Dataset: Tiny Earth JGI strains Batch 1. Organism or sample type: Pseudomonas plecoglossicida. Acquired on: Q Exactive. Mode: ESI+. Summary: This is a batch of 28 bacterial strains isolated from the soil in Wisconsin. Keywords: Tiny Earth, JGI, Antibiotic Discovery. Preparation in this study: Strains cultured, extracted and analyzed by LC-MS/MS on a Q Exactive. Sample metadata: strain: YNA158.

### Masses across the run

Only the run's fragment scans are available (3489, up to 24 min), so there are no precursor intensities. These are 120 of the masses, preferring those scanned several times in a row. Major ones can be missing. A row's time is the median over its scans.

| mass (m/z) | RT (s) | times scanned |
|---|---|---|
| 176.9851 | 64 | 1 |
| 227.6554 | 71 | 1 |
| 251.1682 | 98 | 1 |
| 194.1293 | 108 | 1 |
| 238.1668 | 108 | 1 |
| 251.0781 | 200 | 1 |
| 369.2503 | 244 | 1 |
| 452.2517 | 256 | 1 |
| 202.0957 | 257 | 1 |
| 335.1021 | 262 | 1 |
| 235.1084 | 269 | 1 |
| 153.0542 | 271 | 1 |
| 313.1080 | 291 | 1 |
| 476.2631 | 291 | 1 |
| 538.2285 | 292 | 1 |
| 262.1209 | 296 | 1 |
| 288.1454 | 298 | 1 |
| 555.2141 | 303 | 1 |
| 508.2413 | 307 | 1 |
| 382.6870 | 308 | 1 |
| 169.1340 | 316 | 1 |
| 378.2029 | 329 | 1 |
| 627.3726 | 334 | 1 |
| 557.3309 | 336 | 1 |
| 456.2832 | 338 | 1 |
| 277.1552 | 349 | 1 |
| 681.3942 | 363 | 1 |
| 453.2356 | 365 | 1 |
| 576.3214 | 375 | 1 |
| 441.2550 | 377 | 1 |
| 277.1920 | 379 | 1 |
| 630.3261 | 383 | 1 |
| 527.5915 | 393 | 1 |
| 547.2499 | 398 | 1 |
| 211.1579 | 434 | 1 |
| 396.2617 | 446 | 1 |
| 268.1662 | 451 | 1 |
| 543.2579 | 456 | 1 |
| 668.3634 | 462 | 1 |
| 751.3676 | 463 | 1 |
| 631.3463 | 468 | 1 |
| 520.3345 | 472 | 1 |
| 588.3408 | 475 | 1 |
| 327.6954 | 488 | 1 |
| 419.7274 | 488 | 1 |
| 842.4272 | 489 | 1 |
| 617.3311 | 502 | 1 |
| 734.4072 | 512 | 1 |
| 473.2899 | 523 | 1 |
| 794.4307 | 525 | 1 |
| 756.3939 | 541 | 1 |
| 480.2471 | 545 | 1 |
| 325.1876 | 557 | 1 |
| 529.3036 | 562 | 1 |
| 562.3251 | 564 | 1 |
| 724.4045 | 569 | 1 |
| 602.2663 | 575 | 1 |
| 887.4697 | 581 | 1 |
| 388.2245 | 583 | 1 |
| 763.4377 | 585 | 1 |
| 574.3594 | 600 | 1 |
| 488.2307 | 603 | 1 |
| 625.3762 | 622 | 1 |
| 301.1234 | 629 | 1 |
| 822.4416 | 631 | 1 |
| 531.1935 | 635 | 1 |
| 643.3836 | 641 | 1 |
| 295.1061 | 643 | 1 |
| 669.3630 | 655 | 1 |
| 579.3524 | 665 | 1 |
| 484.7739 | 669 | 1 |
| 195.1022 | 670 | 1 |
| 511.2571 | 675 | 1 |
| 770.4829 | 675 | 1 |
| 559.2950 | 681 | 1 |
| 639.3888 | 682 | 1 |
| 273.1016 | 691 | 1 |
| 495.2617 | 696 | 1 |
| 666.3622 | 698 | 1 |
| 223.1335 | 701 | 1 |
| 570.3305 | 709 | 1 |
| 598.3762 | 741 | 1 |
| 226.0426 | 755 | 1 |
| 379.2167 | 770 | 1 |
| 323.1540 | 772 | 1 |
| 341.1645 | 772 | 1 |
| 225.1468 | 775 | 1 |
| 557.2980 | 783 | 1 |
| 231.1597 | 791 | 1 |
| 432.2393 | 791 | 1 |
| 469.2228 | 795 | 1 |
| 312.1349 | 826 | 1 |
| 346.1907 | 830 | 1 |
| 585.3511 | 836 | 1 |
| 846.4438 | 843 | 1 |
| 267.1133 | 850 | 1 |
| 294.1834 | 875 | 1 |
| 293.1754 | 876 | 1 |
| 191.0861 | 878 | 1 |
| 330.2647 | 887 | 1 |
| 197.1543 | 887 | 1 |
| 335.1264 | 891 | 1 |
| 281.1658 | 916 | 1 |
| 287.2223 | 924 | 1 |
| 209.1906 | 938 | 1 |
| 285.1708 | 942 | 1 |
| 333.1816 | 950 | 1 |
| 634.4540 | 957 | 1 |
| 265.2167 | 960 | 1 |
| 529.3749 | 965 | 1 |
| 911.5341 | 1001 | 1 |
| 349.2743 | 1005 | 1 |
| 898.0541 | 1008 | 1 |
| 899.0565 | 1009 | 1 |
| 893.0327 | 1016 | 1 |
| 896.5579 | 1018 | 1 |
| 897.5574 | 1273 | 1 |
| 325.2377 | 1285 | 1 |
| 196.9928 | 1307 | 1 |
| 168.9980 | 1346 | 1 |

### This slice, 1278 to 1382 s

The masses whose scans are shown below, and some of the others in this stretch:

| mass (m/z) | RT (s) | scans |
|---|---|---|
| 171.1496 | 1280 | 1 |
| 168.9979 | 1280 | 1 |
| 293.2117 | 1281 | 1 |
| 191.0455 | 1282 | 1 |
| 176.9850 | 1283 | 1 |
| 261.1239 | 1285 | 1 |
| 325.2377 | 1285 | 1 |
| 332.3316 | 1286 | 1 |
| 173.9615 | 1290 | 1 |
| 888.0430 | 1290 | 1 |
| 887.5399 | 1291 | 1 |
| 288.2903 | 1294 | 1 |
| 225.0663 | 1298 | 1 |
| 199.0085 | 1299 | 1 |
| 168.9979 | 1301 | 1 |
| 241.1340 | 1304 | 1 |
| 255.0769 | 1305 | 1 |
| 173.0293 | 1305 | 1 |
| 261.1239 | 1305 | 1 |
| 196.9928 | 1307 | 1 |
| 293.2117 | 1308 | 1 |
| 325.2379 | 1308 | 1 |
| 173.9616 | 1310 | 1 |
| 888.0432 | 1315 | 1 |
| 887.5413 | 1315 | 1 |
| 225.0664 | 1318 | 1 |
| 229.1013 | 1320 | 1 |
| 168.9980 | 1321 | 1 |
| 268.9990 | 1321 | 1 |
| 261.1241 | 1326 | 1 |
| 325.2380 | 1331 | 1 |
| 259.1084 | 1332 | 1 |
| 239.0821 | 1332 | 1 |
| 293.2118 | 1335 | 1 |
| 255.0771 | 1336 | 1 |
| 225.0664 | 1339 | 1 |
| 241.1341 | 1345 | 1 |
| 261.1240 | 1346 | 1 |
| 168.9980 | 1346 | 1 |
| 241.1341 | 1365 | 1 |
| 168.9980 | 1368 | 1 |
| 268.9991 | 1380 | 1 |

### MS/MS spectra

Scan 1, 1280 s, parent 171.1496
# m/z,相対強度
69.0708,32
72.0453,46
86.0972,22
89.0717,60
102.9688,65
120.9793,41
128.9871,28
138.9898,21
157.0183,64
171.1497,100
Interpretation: Tentative composition C9H19N2O+.

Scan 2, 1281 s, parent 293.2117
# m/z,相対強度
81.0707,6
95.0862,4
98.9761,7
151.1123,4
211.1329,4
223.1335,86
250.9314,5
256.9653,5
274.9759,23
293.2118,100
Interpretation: Tentative composition C18H29O3+. This spectrum alone may not be enough to confirm it. (p = 0.54).
Annotated peaks:
  81.0707 C6H9+
  95.0862 C7H11+
  151.1123 C10H15O+
  211.1329 C12H19O3+
  223.1335 C13H19O3+
  293.2118 C18H29O3+ (precursor)

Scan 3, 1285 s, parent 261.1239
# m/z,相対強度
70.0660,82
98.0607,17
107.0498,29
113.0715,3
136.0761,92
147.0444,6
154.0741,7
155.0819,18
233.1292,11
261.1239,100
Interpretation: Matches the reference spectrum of cyclo(tyrosyl-prolyl). Formula C14H16N2O3, ion [M+H]+, structure O=C1C(Cc2ccc(O)cc2)N=C(O)C2CCCN12.
Annotated peaks:
  70.0660 C4H8N+ pyrrolinium (proline/pyrrolidine immonium)
  98.0607 C5H8NO+
  107.0498 C7H7O+ hydroxybenzyl
  113.0715 C5H9N2O+
  136.0761 C8H10NO+ tyrosine immonium
  147.0444 C9H7O2+
  155.0819 C7H11N2O2+ from *C1N=C(O)C2CCCN2C1=O
  233.1292 C13H17N2O2+
  261.1239 C14H17N2O3+ (precursor)

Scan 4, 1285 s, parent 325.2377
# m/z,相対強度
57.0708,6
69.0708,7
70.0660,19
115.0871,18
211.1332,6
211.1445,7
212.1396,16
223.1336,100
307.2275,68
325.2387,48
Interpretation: Mass differences fit H2O to 307.2275. Fragments with one fitting formula: 115.0871 C5H11N2O+.

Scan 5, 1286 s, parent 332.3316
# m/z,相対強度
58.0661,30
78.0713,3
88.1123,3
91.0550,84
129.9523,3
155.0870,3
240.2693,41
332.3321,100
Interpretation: [M]+ of C23H42N: Benzyl-dimethyl-tetradecylammonium, CCCCCCCCCCCCCC[N+](C)(C)Cc1ccccc1, or an isomer much like it. (p = 0.96). Likely class: Benzene and substituted derivatives.
Annotated peaks:
  58.0661 C3H8N+
  91.0550 C7H7+
  240.2693 C16H34N+
  332.3321 C23H42N+ (precursor)

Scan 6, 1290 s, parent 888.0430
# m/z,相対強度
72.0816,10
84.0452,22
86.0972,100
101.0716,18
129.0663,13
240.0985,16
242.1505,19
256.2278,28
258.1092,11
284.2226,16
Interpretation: Fragments with one fitting formula: 129.0663 C5H9N2O2+, 101.0716 C4H9N2O+, 86.0972 C5H12N+, 84.0452 C4H6NO+.

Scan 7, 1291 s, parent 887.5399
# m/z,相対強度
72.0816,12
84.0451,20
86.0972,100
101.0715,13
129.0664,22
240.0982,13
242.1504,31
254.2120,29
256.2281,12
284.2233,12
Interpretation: Fragments with one fitting formula: 129.0664 C5H9N2O2+, 101.0715 C4H9N2O+, 86.0972 C5H12N+, 84.0451 C4H6NO+.

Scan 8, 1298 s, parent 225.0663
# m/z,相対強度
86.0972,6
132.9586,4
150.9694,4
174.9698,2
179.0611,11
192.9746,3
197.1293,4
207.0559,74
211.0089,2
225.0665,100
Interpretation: [M+H]+ of C13H8N2O2: phenazine-1-carboxylic acid, O=C(O)c1cccc2nc3ccccc3nc12, or an isomer much like it. (p = 0.92). Likely class: Diazanaphthalenes.
Annotated peaks:
  179.0611 C12H7N2+
  207.0559 C13H7N2O+
  225.0665 C13H9N2O2+ (precursor)
Possible structures for C13H8N2O2 [M+H]+ (probability):
  0.49 phenazine-1-carboxylic acid, O=C(O)c1cccc2nc3ccccc3nc12
  0.51 other

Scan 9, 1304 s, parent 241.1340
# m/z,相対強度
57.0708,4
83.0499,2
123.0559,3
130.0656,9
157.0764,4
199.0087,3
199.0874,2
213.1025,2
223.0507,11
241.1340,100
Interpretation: Tentative composition C15H17N2O+. (p = 0.66).
Annotated peaks:
  57.0708 C4H9+
  83.0499 C5H7O+
  123.0559 C6H7N2O+
  130.0656 C9H8N+
  157.0764 C10H9N2+
  199.0874 C12H11N2O+
  213.1025 C13H13N2O+
  241.1340 C15H17N2O+ (precursor)
Possible structures for C15H16N2O [M+H]+ (probability):
  0.06 1-(3-methylbutanoyl)-2H-quinoline-2-carbonitrile, CC(C)CC(=O)N1c2ccccc2C=CC1C#N
  0.06 Labradorin 1, CC(C)Cc1ncc(-c2c[nH]c3ccccc23)o1
  0.03 2-[(2S)-butan-2-yl]-5-(1H-indol-3-yl)-1,3-oxazole, CCC(C)c1ncc(-c2c[nH]c3ccccc23)o1
  0.85 other

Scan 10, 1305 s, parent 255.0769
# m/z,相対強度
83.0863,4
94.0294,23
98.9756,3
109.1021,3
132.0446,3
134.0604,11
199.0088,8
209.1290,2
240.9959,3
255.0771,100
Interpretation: Ion C14H11N2O3+, likely [M+H]+ of C14H10N2O3; structure open. (p = 0.79).
Annotated peaks:
  94.0294 C5H4NO+
  132.0446 C8H6NO+
  134.0604 C8H8NO+
  255.0771 C14H11N2O3+ (precursor)

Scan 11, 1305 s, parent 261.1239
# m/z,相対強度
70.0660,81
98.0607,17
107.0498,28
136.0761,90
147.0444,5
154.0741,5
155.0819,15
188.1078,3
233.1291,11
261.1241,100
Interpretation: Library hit: cyclo(tyrosyl-prolyl); C14H16N2O3; [M+H]+; O=C1C(Cc2ccc(O)cc2)N=C(O)C2CCCN12.
Annotated peaks:
  70.0660 C4H8N+ pyrrolinium (proline/pyrrolidine immonium)
  98.0607 C5H8NO+
  107.0498 C7H7O+ hydroxybenzyl
  136.0761 C8H10NO+ tyrosine immonium
  147.0444 C9H7O2+
  155.0819 C7H11N2O2+ from *C1N=C(O)C2CCCN2C1=O
  188.1078 C12H14NO+
  233.1291 C13H17N2O2+
  261.1241 C14H17N2O3+ (precursor)

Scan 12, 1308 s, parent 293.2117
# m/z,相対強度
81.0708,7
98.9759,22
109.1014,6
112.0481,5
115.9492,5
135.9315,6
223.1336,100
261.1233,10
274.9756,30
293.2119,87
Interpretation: Tentative composition C18H29O3+. (p = 0.70).
Annotated peaks:
  81.0708 C6H9+
  109.1014 C8H13+
  223.1336 C13H19O3+
  293.2119 C18H29O3+ (precursor)

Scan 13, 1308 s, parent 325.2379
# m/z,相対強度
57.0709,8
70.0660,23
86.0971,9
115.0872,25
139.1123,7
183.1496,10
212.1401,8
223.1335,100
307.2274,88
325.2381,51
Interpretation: Mass differences fit H2O to 307.2274. Fragments with one fitting formula: 139.1123 C9H15O+, 115.0872 C5H11N2O+, 86.0971 C5H12N+.

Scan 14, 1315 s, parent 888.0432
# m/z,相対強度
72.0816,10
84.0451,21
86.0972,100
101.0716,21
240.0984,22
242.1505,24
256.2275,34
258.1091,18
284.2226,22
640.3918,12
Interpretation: Fragments with one fitting formula: 101.0716 C4H9N2O+, 86.0972 C5H12N+, 84.0451 C4H6NO+.

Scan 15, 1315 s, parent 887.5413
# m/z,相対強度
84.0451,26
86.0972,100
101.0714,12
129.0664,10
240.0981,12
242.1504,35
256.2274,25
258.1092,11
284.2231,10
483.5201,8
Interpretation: Fragments with one fitting formula: 129.0664 C5H9N2O2+, 101.0714 C4H9N2O+, 86.0972 C5H12N+, 84.0451 C4H6NO+.

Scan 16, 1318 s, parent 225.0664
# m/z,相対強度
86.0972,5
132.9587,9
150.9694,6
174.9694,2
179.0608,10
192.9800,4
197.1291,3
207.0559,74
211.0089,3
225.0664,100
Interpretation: [M+H]+ of C13H8N2O2: phenazine-1-carboxylic acid, O=C(O)c1cccc2nc3ccccc3nc12, or an isomer much like it. (p = 0.92).
Annotated peaks:
  179.0608 C12H7N2+
  207.0559 C13H7N2O+
  225.0664 C13H9N2O2+ (precursor)
Possible structures for C13H8N2O2 [M+H]+ (probability):
  0.49 phenazine-1-carboxylic acid, O=C(O)c1cccc2nc3ccccc3nc12
  0.51 other

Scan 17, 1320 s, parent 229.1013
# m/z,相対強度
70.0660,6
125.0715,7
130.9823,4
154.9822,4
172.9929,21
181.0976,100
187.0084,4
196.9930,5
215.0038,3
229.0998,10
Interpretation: Ion C10H17N2O2S+, likely [M+H]+ of C10H16N2O2S; structure open. (p = 0.96).
Annotated peaks:
  70.0660 C4H8N+
  125.0715 C6H9N2O+
  181.0976 C9H13N2O2+
  229.0998 C10H17N2O2S+ (precursor)
Possible structures for C10H16N2O2S [M+H]+ (probability):
  0.17 cyclo(methionylpropyl), CSCCC1NC(=O)C2CCCN2C1=O
  0.83 other

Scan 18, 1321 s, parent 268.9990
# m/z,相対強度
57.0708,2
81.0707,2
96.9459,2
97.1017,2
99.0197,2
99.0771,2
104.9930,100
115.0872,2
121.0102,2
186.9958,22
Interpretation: Reads as salt cluster ion (C6H9O6Na4+). (p = 0.97)

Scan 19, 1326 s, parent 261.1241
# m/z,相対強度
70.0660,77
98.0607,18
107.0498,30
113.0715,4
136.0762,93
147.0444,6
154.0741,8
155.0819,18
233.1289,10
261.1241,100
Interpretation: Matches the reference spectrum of cyclo(tyrosyl-prolyl). Formula C14H16N2O3, ion [M+H]+, structure O=C1C(Cc2ccc(O)cc2)N=C(O)C2CCCN12.
Annotated peaks:
  70.0660 C4H8N+ pyrrolinium (proline/pyrrolidine immonium)
  98.0607 C5H8NO+
  107.0498 C7H7O+ hydroxybenzyl
  113.0715 C5H9N2O+
  136.0762 C8H10NO+ tyrosine immonium
  147.0444 C9H7O2+
  155.0819 C7H11N2O2+ from *C1N=C(O)C2CCCN2C1=O
  233.1289 C13H17N2O2+
  261.1241 C14H17N2O3+ (precursor)

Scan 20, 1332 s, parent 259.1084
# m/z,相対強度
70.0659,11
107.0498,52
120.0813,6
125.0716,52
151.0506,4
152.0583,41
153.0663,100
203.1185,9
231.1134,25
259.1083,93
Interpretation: Ion formula C14H15N2O3+; adduct and structure open. (p = 1.00). Likely class: Carboxylic acids and derivatives.
Annotated peaks:
  70.0659 C4H8N+
  107.0498 C7H7O+
  120.0813 C8H10N+
  125.0716 C6H9N2O+
  152.0583 C7H8N2O2+•
  153.0663 C7H9N2O2+
  203.1185 C12H15N2O+
  231.1134 C13H15N2O2+
  259.1083 C14H15N2O3+ (precursor)

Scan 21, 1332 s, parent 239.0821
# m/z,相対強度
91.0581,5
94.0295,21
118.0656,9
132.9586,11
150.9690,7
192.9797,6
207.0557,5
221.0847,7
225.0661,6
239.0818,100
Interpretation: Ion C14H11N2O2+, likely [M+H]+ of C14H10N2O2; structure open. (p = 0.91).
Annotated peaks:
  94.0295 C5H4NO+
  118.0656 C8H8N+
  207.0557 C13H7N2O+
  225.0661 C13H9N2O2+
  239.0818 C14H11N2O2+ (precursor)
Possible structures for C14H10N2O2 [M+H]+ (probability):
  0.16 3-benzylpyrrolo[1,2-a]pyrazine-1,4-dione, O=C1N=C(Cc2ccccc2)C(=O)n2cccc21
  0.84 other

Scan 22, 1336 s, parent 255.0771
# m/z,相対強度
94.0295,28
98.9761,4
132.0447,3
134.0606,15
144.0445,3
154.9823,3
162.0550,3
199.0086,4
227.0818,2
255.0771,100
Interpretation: Ion C14H11N2O3+, likely [M+H]+ of C14H10N2O3; structure open. (p = 0.93).
Annotated peaks:
  94.0295 C5H4NO+
  132.0447 C8H6NO+
  134.0606 C8H8NO+
  144.0445 C9H6NO+
  162.0550 C9H8NO2+
  227.0818 C13H11N2O2+
  255.0771 C14H11N2O3+ (precursor)
Possible structures for C14H10N2O3 [M+H]+ (probability):
  0.10 O=C1NC(c2ccco2)=NC1=Cc1ccc(O)cc1 (in silico)
  0.90 other

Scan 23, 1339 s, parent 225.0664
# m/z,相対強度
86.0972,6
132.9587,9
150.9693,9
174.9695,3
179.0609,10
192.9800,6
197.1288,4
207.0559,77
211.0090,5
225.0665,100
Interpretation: [M+H]+ of C13H8N2O2: phenazine-1-carboxylic acid, O=C(O)c1cccc2nc3ccccc3nc12, or an isomer much like it. (p = 0.92). Likely class: Diazanaphthalenes.
Annotated peaks:
  179.0609 C12H7N2+
  207.0559 C13H7N2O+
  225.0665 C13H9N2O2+ (precursor)
Possible structures for C13H8N2O2 [M+H]+ (probability):
  0.49 phenazine-1-carboxylic acid, O=C(O)c1cccc2nc3ccccc3nc12
  0.51 other

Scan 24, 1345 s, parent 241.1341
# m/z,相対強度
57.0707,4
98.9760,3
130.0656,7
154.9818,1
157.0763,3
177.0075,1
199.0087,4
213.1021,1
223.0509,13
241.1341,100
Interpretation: Mass differences fit C2H4 to 213.1021. Fragments with one fitting formula: 157.0763 C10H9N2+, 130.0656 C9H8N+.

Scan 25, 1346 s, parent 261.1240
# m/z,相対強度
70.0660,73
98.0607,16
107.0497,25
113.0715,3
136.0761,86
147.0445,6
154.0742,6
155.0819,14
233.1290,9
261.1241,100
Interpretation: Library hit: cyclo(tyrosyl-prolyl); C14H16N2O3; [M+H]+; O=C1C(Cc2ccc(O)cc2)N=C(O)C2CCCN12. Belongs to Organic acids and derivatives / Carboxylic acids and derivatives.
Annotated peaks:
  70.0660 C4H8N+ pyrrolinium (proline/pyrrolidine immonium)
  98.0607 C5H8NO+
  107.0497 C7H7O+ hydroxybenzyl
  113.0715 C5H9N2O+
  136.0761 C8H10NO+ tyrosine immonium
  147.0445 C9H7O2+
  155.0819 C7H11N2O2+ from *C1N=C(O)C2CCCN2C1=O
  233.1290 C13H17N2O2+
  261.1241 C14H17N2O3+ (precursor)

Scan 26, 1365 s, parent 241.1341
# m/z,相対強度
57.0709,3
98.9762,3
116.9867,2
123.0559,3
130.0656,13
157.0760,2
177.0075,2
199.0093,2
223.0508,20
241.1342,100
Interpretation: Fragments with one fitting formula: 130.0656 C9H8N+, 123.0559 C6H7N2O+.

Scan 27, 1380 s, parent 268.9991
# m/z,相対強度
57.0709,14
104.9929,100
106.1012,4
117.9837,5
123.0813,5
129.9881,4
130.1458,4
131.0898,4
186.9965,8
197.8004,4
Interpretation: Reads as salt cluster ion (C6H9O6Na4+). (p = 0.97)

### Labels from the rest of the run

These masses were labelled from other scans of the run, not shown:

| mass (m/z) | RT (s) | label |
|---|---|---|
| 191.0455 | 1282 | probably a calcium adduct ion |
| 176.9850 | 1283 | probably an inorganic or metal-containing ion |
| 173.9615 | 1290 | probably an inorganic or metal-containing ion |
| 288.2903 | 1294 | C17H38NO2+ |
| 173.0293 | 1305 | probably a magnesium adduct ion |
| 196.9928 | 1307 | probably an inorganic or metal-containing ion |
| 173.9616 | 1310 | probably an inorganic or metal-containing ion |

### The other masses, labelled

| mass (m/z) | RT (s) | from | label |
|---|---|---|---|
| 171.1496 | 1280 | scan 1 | tentatively C9H19N2O+ |
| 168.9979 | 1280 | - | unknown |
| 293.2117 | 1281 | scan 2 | tentatively C18H29O3+ |
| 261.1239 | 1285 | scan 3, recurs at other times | putatively cyclo(tyrosyl-prolyl), C14H16N2O3 [M+H]+ (perhaps background, or a peak's tail) |
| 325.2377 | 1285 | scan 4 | unknown |
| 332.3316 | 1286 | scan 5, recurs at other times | Benzyl-dimethyl-tetradecylammonium or an isomer, C23H42N [M]+, usually a lab contaminant (perhaps background, or a peak's tail) |
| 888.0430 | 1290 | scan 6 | unknown |
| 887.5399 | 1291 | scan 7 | unknown |
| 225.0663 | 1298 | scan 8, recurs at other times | phenazine-1-carboxylic acid or an isomer, C13H8N2O2 [M+H]+ (perhaps background, or a peak's tail) |
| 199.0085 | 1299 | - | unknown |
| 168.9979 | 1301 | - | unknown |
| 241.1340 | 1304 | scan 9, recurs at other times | tentatively C15H17N2O+ (perhaps background, or a peak's tail) |
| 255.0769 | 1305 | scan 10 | probably C14H10N2O3 [M+H]+ |
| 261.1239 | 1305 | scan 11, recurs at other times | putatively cyclo(tyrosyl-prolyl), C14H16N2O3 [M+H]+ (perhaps background, or a peak's tail) |
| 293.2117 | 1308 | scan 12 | tentatively C18H29O3+ |
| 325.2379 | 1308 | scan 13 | unknown |
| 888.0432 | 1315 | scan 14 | unknown |
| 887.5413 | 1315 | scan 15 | unknown |
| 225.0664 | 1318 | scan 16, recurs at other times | phenazine-1-carboxylic acid or an isomer, C13H8N2O2 [M+H]+ (perhaps background, or a peak's tail) |
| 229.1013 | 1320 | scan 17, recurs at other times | probably C10H16N2O2S [M+H]+ (perhaps background, or a peak's tail) |
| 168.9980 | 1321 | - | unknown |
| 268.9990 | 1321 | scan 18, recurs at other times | probably a salt cluster ion (perhaps background, or a peak's tail) |
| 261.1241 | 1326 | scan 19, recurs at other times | putatively cyclo(tyrosyl-prolyl), C14H16N2O3 [M+H]+ (perhaps background, or a peak's tail) |
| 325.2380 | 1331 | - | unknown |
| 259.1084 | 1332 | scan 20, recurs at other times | C14H15N2O3+ (perhaps background, or a peak's tail) |
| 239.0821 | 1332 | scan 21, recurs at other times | probably C14H10N2O2 [M+H]+ (perhaps background, or a peak's tail) |
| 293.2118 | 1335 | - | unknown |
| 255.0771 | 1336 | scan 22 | probably C14H10N2O3 [M+H]+ |
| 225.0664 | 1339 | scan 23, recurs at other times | phenazine-1-carboxylic acid or an isomer, C13H8N2O2 [M+H]+ (perhaps background, or a peak's tail) |
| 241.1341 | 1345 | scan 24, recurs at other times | unknown (perhaps background, or a peak's tail) |
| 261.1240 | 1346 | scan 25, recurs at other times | putatively cyclo(tyrosyl-prolyl), C14H16N2O3 [M+H]+ (perhaps background, or a peak's tail) |
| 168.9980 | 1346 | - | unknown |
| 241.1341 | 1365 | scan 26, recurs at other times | unknown (perhaps background, or a peak's tail) |
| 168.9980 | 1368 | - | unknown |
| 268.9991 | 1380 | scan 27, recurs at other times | probably a salt cluster ion (perhaps background, or a peak's tail) |